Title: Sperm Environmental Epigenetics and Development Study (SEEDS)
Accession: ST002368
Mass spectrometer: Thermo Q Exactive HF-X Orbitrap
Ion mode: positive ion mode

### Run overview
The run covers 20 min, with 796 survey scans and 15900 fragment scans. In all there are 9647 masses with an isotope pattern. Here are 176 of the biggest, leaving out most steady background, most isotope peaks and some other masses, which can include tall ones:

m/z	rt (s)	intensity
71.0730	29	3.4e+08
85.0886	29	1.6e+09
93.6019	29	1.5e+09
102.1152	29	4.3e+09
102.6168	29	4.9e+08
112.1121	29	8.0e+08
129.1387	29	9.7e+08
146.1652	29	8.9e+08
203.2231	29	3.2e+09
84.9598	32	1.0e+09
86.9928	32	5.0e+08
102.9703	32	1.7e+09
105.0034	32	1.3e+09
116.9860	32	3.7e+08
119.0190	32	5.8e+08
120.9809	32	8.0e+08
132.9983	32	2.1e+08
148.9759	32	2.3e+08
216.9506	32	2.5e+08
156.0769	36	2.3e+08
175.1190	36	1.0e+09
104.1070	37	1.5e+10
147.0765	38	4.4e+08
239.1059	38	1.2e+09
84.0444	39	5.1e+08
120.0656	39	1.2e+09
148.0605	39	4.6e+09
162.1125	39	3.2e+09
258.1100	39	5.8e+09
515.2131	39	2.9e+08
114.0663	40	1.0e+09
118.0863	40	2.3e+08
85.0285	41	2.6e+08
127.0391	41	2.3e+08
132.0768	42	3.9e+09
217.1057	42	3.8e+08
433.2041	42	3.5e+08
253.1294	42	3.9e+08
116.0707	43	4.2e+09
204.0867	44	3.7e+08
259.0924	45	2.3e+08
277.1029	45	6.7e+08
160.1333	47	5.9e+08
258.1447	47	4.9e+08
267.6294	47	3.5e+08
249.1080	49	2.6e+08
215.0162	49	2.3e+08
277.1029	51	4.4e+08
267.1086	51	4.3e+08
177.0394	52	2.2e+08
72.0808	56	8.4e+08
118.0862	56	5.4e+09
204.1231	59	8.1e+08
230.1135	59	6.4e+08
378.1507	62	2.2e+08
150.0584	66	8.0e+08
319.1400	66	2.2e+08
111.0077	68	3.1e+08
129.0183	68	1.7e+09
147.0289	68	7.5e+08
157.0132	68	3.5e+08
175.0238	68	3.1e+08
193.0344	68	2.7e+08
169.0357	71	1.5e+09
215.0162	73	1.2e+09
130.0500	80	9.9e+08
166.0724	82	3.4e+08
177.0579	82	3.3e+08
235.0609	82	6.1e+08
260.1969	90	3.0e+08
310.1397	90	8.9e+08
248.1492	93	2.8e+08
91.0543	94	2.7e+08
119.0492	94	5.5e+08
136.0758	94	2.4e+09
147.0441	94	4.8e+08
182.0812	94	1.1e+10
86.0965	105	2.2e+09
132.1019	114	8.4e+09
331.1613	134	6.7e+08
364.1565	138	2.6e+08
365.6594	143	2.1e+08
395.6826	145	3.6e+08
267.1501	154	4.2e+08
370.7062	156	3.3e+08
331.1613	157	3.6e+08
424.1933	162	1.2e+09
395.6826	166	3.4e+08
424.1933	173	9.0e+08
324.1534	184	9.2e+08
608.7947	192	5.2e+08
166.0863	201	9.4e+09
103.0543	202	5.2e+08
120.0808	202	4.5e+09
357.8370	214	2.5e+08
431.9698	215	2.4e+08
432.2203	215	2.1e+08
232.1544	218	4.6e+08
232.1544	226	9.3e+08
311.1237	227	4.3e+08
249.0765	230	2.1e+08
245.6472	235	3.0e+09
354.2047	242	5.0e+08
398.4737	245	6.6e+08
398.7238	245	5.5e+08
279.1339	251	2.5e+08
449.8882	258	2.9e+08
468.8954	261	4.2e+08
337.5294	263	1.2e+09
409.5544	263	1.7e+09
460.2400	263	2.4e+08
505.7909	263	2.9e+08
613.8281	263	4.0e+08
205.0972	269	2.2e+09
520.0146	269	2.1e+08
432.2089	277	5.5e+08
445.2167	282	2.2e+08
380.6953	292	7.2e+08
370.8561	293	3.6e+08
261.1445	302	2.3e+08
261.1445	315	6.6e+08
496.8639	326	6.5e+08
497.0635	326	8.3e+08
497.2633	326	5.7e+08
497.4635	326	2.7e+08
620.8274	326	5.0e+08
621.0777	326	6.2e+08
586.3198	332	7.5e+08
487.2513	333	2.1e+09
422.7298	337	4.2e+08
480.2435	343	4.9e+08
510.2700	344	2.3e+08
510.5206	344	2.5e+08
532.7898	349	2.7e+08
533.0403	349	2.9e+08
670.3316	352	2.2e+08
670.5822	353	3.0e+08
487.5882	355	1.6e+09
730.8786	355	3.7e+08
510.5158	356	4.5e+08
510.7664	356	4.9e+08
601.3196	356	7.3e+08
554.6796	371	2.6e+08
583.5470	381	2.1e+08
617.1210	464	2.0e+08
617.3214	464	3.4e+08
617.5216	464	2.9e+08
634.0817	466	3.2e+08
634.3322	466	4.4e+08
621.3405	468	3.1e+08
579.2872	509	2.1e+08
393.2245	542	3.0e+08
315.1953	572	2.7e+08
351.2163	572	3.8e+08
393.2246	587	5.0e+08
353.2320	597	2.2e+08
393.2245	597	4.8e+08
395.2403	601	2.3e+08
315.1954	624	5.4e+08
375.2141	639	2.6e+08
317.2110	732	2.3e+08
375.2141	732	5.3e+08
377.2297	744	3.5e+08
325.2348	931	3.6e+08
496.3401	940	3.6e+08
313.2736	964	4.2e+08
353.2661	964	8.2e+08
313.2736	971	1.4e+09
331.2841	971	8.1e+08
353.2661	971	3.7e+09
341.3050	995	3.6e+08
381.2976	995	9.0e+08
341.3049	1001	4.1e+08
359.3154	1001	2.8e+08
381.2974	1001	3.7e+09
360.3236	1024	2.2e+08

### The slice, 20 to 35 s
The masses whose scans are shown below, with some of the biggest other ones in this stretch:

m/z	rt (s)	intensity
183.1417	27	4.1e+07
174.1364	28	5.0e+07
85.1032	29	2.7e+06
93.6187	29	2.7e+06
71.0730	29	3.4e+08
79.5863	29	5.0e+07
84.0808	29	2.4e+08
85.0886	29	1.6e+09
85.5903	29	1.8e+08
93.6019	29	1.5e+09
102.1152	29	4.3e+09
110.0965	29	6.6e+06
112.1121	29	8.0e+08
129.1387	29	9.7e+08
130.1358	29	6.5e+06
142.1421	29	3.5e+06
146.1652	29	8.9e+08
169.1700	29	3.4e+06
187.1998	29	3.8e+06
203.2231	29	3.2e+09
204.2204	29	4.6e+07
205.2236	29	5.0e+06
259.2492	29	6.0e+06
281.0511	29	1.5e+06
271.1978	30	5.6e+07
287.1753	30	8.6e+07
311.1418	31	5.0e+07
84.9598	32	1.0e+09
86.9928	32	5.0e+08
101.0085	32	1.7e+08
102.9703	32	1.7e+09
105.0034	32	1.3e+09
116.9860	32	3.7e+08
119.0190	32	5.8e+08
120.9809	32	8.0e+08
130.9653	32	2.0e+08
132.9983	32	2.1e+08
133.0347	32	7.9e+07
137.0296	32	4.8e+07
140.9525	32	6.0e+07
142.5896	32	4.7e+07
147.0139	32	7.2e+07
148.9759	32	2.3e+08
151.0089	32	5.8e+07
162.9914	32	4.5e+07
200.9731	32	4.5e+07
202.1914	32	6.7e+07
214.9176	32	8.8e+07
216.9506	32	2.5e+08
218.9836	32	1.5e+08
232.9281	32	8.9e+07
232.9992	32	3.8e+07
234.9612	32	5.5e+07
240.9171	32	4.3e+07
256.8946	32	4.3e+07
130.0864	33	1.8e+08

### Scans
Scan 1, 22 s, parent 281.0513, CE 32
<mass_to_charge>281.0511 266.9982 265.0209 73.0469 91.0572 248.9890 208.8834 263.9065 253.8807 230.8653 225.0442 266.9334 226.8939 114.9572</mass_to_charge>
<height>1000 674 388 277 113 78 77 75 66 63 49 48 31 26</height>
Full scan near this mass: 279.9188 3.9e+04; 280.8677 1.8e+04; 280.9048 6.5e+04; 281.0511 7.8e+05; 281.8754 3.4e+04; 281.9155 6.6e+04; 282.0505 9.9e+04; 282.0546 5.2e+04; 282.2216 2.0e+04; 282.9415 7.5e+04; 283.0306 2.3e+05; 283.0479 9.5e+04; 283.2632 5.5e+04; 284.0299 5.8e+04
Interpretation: Reads as siloxane background ion.

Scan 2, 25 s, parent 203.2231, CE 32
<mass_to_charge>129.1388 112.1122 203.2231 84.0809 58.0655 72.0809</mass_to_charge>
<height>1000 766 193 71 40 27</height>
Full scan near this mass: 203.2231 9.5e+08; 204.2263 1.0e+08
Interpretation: Composition C10H27N4+; not identified further. Class: Organonitrogen compounds.
Peak formulas, by exact mass:
- m/z 84.0809 C5H10N+
- m/z 129.1388 C7H17N2+ (C3H10N2 lost)
- m/z 203.2231 precursor

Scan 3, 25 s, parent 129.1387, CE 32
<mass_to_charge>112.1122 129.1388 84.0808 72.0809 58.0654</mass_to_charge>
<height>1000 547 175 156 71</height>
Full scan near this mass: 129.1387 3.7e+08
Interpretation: Elutes with scan 2, which has this ion among its fragments, so it may be a piece broken off in the ion source. Going by this scan only: Composition C7H17N2+; not identified further. Class: Organonitrogen compounds. May be an in-source fragment.
Peak formulas, by exact mass:
- m/z 58.0654 C3H8N+ (C4H9N lost)
- m/z 72.0809 C4H10N+ (C3H7N lost)
- m/z 84.0808 C5H10N+ (C2H7N lost)
- m/z 112.1122 C7H14N+ (NH3 lost)
- m/z 129.1388 precursor

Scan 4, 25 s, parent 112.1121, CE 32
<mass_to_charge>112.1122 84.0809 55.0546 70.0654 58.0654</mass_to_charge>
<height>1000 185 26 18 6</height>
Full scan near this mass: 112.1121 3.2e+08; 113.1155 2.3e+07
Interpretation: Composition C7H14N+; not identified further.
Candidates for C7H14N [M]+, with the chance of each:
- 4-azoniaspiro[3.4]octane, C1CC[N+]2(C1)CCC2, p=0.15
- other, p=0.85
Peak formulas, by exact mass:
- m/z 55.0546 C4H7+ (C3H7N lost)
- m/z 70.0654 C4H8N+ (C3H6 lost)
- m/z 84.0809 C5H10N+ (C2H4 lost)
- m/z 112.1122 precursor

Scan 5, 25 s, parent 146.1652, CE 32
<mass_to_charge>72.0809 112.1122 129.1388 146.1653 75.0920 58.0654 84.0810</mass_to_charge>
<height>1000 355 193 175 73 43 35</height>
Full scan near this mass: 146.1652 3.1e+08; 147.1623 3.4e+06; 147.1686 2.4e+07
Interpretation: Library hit: spermidine; C7H19N3; [M+H]+; NCCCCNCCCN.
Peak formulas, by exact mass:
- m/z 58.0654 C3H8N+ (C4H12N2 lost)
- m/z 72.0809 C4H10N+ (C3H10N2 lost)
- m/z 75.0920 C3H11N2+ (C4H9N lost)
- m/z 129.1388 C7H17N2+ (NH3 lost)
- m/z 146.1653 precursor

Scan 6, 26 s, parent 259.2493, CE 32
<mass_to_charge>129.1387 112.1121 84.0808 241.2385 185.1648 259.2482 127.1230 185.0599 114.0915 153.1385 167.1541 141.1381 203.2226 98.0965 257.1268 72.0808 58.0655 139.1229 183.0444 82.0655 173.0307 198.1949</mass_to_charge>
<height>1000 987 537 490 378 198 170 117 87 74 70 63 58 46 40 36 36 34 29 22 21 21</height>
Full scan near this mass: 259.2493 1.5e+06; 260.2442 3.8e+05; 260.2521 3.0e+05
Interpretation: Ion C13H31N4O+, likely [M+H]+ of C13H30N4O; structure open.
Candidates for C13H30N4O [M+H]+, with the chance of each:
- CC(=O)CNCCCNCCCCNCCCN, p=0.44
- N-[3-[4-(3-aminopropylamino)butylamino]propyl]propanamide, CCC(=O)NCCCNCCCCNCCCN (in silico), p=0.04
- other, p=0.52
Peak formulas, by exact mass:
- m/z 84.0808 C5H10N+ (C8H21N3O lost)
- m/z 98.0965 C6H12N+ (C7H19N3O lost)
- m/z 112.1121 C7H14N+ (C6H17N3O lost)
- m/z 114.0915 C6H12NO+ (C7H19N3 lost)
- m/z 127.1230 C7H15N2+ (C6H16N2O lost)
- m/z 129.1387 C7H17N2+ (C6H14N2O lost)
- m/z 141.1381 C8H17N2+ (C5H14N2O lost)
- m/z 167.1541 C10H19N2+
- m/z 185.1648 C10H21N2O+ (C3H10N2 lost)
- m/z 203.2226 C10H27N4+ (C3H4O lost)
- m/z 241.2385 C13H29N4+ (H2O lost)
- m/z 259.2482 precursor

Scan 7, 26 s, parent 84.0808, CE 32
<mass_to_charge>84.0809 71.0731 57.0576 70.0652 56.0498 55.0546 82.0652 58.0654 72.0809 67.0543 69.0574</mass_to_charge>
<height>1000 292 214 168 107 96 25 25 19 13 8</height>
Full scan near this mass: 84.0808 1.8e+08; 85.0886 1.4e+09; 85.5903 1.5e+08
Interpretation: Elutes with scan 4, which has this ion among its fragments, so it may be a piece broken off in the ion source. From this scan alone: Composition C5H10N+; not identified further. May be an in-source fragment.
Peak formulas, by exact mass:
- m/z 55.0546 C4H7+ (CH3N lost)
- m/z 56.0498 C3H6N+ (C2H4 lost)
- m/z 58.0654 C3H8N+ (C2H2 lost)
- m/z 67.0543 C5H7+ (NH3 lost)
- m/z 70.0652 C4H8N+ (CH2 lost)
- m/z 84.0809 precursor

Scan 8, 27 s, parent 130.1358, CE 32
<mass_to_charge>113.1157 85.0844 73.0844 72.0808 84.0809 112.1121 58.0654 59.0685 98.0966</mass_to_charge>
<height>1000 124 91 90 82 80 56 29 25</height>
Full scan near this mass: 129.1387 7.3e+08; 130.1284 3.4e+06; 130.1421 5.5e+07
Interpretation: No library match. No confident formula. Fragments with one fitting formula: 84.0809 C5H10N+, 72.0808 C4H10N+, 58.0654 C3H8N+. The spectrum may be mixed.

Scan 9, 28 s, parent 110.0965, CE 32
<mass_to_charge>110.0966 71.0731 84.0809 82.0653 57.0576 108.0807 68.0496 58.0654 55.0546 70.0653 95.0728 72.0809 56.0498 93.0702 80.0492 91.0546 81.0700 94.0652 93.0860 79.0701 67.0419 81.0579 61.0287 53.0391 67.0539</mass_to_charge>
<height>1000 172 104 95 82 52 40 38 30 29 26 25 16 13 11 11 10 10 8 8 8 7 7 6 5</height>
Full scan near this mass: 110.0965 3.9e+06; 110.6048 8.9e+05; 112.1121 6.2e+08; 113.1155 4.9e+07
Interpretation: Ion C7H12N+, likely [M+H]+ of C7H11N; structure open.
Peak formulas, by exact mass:
- m/z 55.0546 C4H7+ (C3H5N lost)
- m/z 56.0498 C3H6N+ (C4H6 lost)
- m/z 58.0654 C3H8N+ (C4H4 lost)
- m/z 68.0496 C4H6N+ (C3H6 lost)
- m/z 70.0653 C4H8N+ (C3H4 lost)
- m/z 72.0809 C4H10N+ (C3H2 lost)
- m/z 80.0492 C5H6N+ (C2H6 lost)
- m/z 81.0700 C6H9+ (CH3N lost)
- m/z 82.0653 C5H8N+ (C2H4 lost)
- m/z 84.0809 C5H10N+ (C2H2 lost)
- m/z 93.0702 C7H9+ (NH3 lost)
- m/z 94.0652 C6H8N+ (CH4 lost)
- m/z 110.0966 precursor

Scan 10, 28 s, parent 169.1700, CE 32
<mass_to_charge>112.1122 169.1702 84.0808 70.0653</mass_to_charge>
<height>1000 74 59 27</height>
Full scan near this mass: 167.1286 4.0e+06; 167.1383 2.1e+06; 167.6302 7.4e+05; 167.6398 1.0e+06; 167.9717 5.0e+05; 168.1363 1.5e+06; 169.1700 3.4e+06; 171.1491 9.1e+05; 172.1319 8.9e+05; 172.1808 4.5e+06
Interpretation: Ion C10H21N2+, likely [M+H]+ of C10H20N2; structure open.
Peak formulas, by exact mass:
- m/z 84.0808 C5H10N+ (C5H11N lost)
- m/z 112.1122 C7H14N+ (C3H7N lost)
- m/z 169.1702 precursor

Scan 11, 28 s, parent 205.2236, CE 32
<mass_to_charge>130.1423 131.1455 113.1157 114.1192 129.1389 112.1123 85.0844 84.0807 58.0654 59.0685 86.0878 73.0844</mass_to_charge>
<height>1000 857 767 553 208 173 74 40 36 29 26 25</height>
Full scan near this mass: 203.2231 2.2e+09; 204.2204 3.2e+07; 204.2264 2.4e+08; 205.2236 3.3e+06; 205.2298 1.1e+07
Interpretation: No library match. No confident formula. The spectrum may be mixed.

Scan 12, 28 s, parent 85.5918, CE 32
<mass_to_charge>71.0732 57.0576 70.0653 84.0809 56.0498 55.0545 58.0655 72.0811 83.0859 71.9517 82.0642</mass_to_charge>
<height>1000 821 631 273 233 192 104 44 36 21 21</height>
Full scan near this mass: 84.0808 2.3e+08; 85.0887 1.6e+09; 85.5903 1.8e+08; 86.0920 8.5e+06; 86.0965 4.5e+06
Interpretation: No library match. No confident formula. The spectrum may be mixed.

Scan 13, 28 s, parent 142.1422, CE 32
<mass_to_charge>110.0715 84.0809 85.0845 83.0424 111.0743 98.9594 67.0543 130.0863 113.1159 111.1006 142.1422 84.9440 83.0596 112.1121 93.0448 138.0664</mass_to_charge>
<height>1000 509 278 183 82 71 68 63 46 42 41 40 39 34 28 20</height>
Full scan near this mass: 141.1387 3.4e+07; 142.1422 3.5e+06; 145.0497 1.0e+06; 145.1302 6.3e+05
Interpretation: Composition C8H17N2+; not identified further. What was isolated is the M+1 isotope of that ion.

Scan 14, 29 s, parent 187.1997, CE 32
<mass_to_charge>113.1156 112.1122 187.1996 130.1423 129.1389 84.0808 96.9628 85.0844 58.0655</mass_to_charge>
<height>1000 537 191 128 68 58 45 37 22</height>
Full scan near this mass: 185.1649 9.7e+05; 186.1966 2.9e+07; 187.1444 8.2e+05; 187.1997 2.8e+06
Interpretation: Composition C10H24N3+; not identified further. What was isolated is the M+1 isotope of that ion.

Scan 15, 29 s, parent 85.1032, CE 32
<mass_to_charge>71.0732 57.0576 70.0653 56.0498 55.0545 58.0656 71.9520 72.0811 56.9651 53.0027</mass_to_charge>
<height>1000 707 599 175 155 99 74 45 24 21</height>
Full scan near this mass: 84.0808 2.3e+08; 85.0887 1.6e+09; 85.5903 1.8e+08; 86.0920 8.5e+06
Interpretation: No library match. No confident formula. Fragments with one fitting formula: 55.0545 C4H7+. The spectrum may be mixed.

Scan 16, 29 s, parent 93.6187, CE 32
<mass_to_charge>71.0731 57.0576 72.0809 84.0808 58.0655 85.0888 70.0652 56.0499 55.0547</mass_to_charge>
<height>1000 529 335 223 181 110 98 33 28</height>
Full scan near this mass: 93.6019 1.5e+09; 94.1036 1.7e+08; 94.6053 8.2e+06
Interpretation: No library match. No confident formula. The spectrum may be mixed.

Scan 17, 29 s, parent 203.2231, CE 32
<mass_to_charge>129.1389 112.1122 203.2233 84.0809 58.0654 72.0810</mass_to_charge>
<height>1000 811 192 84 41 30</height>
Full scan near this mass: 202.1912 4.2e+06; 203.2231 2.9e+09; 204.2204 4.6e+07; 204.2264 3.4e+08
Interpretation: Composition C10H27N4+; not identified further.
Peak formulas, by exact mass:
- m/z 58.0654 C3H8N+ (C7H19N3 lost)
- m/z 84.0809 C5H10N+
- m/z 129.1389 C7H17N2+ (C3H10N2 lost)
- m/z 203.2233 precursor

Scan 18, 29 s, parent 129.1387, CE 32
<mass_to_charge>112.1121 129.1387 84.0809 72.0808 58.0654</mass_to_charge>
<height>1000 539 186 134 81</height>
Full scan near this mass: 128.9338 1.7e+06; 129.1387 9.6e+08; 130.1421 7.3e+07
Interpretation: Comes out with scan 5, and together they fit one molecule, C7H19N3, as [M+H]+ there and [M+H-NH3]+ here. The ion is then C7H17N2+.
Peak formulas, by exact mass:
- m/z 58.0654 C3H8N+ (C4H9N lost)
- m/z 72.0808 C4H10N+ (C3H7N lost)
- m/z 84.0809 C5H10N+ (C2H7N lost)
- m/z 112.1121 C7H14N+ (NH3 lost)
- m/z 129.1387 precursor

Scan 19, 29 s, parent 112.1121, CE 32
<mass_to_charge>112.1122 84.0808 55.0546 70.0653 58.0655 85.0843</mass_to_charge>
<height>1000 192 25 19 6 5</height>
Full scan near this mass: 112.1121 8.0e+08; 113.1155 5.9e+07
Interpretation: Composition C7H14N+; not identified further. May be an in-source fragment.
Peak formulas, by exact mass:
- m/z 55.0546 C4H7+ (C3H7N lost)
- m/z 70.0653 C4H8N+ (C3H6 lost)
- m/z 84.0808 C5H10N+ (C2H4 lost)
- m/z 112.1122 precursor

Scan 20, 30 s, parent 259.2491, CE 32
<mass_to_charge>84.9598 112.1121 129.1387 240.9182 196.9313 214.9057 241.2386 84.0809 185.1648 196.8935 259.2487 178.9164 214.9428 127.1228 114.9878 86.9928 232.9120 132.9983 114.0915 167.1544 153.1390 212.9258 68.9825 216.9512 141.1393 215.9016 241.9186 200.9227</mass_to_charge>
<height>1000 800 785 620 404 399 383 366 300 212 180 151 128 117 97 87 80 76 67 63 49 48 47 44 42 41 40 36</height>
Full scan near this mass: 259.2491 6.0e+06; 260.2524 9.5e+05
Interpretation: Composition C13H31N4O+; not identified further. A better scan would help confirm this.

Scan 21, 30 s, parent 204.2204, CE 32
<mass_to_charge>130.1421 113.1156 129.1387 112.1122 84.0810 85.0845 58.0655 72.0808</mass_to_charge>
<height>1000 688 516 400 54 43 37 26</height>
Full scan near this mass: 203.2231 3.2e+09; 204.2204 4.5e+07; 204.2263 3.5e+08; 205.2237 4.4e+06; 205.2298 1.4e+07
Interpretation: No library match. No confident formula. Fragments with one fitting formula: 129.1387 C7H17N2+. The spectrum may be mixed.

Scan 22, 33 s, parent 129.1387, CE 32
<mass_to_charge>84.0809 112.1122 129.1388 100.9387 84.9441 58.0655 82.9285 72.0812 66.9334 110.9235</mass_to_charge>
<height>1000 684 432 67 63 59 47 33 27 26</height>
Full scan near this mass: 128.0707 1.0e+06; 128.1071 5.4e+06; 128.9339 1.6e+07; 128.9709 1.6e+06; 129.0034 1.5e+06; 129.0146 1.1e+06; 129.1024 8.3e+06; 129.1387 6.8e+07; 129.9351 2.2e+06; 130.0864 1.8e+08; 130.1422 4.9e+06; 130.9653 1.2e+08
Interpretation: Comes out with scan 5, and the two masses fit one molecule, C7H19N3, as [M+H]+ there and [M+H-NH3]+ here. That would make the ion C7H17N2+.
Peak formulas, by exact mass:
- m/z 58.0655 C3H8N+ (C4H9N lost)
- m/z 84.0809 C5H10N+ (C2H7N lost)
- m/z 112.1122 C7H14N+ (NH3 lost)
- m/z 129.1388 precursor

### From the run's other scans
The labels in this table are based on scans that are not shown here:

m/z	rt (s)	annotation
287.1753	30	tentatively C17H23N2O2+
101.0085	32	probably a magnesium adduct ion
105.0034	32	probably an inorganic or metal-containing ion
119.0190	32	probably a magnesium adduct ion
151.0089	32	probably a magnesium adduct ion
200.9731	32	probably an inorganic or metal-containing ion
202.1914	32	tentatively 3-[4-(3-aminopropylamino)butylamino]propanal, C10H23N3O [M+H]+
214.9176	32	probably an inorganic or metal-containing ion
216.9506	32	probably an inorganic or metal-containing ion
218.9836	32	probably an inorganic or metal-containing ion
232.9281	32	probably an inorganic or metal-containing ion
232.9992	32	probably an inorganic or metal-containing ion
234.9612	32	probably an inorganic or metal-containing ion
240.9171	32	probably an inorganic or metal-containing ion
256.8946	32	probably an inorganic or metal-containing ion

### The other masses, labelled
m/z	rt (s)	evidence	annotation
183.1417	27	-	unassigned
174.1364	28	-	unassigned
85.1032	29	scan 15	unassigned
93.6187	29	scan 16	unassigned
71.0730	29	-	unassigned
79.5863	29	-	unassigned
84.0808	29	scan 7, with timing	C5H10N+, probably an in-source fragment of the molecule that gives 112.1121 (C7H14N+)
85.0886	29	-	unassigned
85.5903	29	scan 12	unassigned
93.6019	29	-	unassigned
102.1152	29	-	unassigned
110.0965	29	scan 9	probably C7H11N [M+H]+
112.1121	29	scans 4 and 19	C7H14N+
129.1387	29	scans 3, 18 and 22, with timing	probably [M+H-NH3]+ of the molecule that gives 146.1652 (putatively spermidine)
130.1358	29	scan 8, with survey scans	probably an isotope peak of 129.1387
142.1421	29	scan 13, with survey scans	probably an isotope peak of 141.1387
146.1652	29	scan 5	putatively spermidine, C7H19N3 [M+H]+
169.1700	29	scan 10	probably C10H20N2 [M+H]+
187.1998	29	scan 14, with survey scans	probably an isotope peak of 186.1966
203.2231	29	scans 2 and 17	C10H27N4+
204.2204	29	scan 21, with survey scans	probably an isotope peak of 203.2231
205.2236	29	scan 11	unassigned
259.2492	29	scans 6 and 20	probably C13H30N4O [M+H]+
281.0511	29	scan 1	probably a siloxane background ion
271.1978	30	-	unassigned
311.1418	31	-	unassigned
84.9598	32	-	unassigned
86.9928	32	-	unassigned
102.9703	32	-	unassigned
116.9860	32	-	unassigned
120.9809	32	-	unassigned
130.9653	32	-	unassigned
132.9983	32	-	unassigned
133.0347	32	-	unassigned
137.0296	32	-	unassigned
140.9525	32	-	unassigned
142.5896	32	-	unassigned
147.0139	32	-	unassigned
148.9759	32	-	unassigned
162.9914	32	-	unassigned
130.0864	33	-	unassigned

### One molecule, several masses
- At 29 s, 2 masses probably come from one molecule, putatively spermidine (C7H19N3): 146.1652 [M+H]+ and 129.1387 [M+H-NH3]+.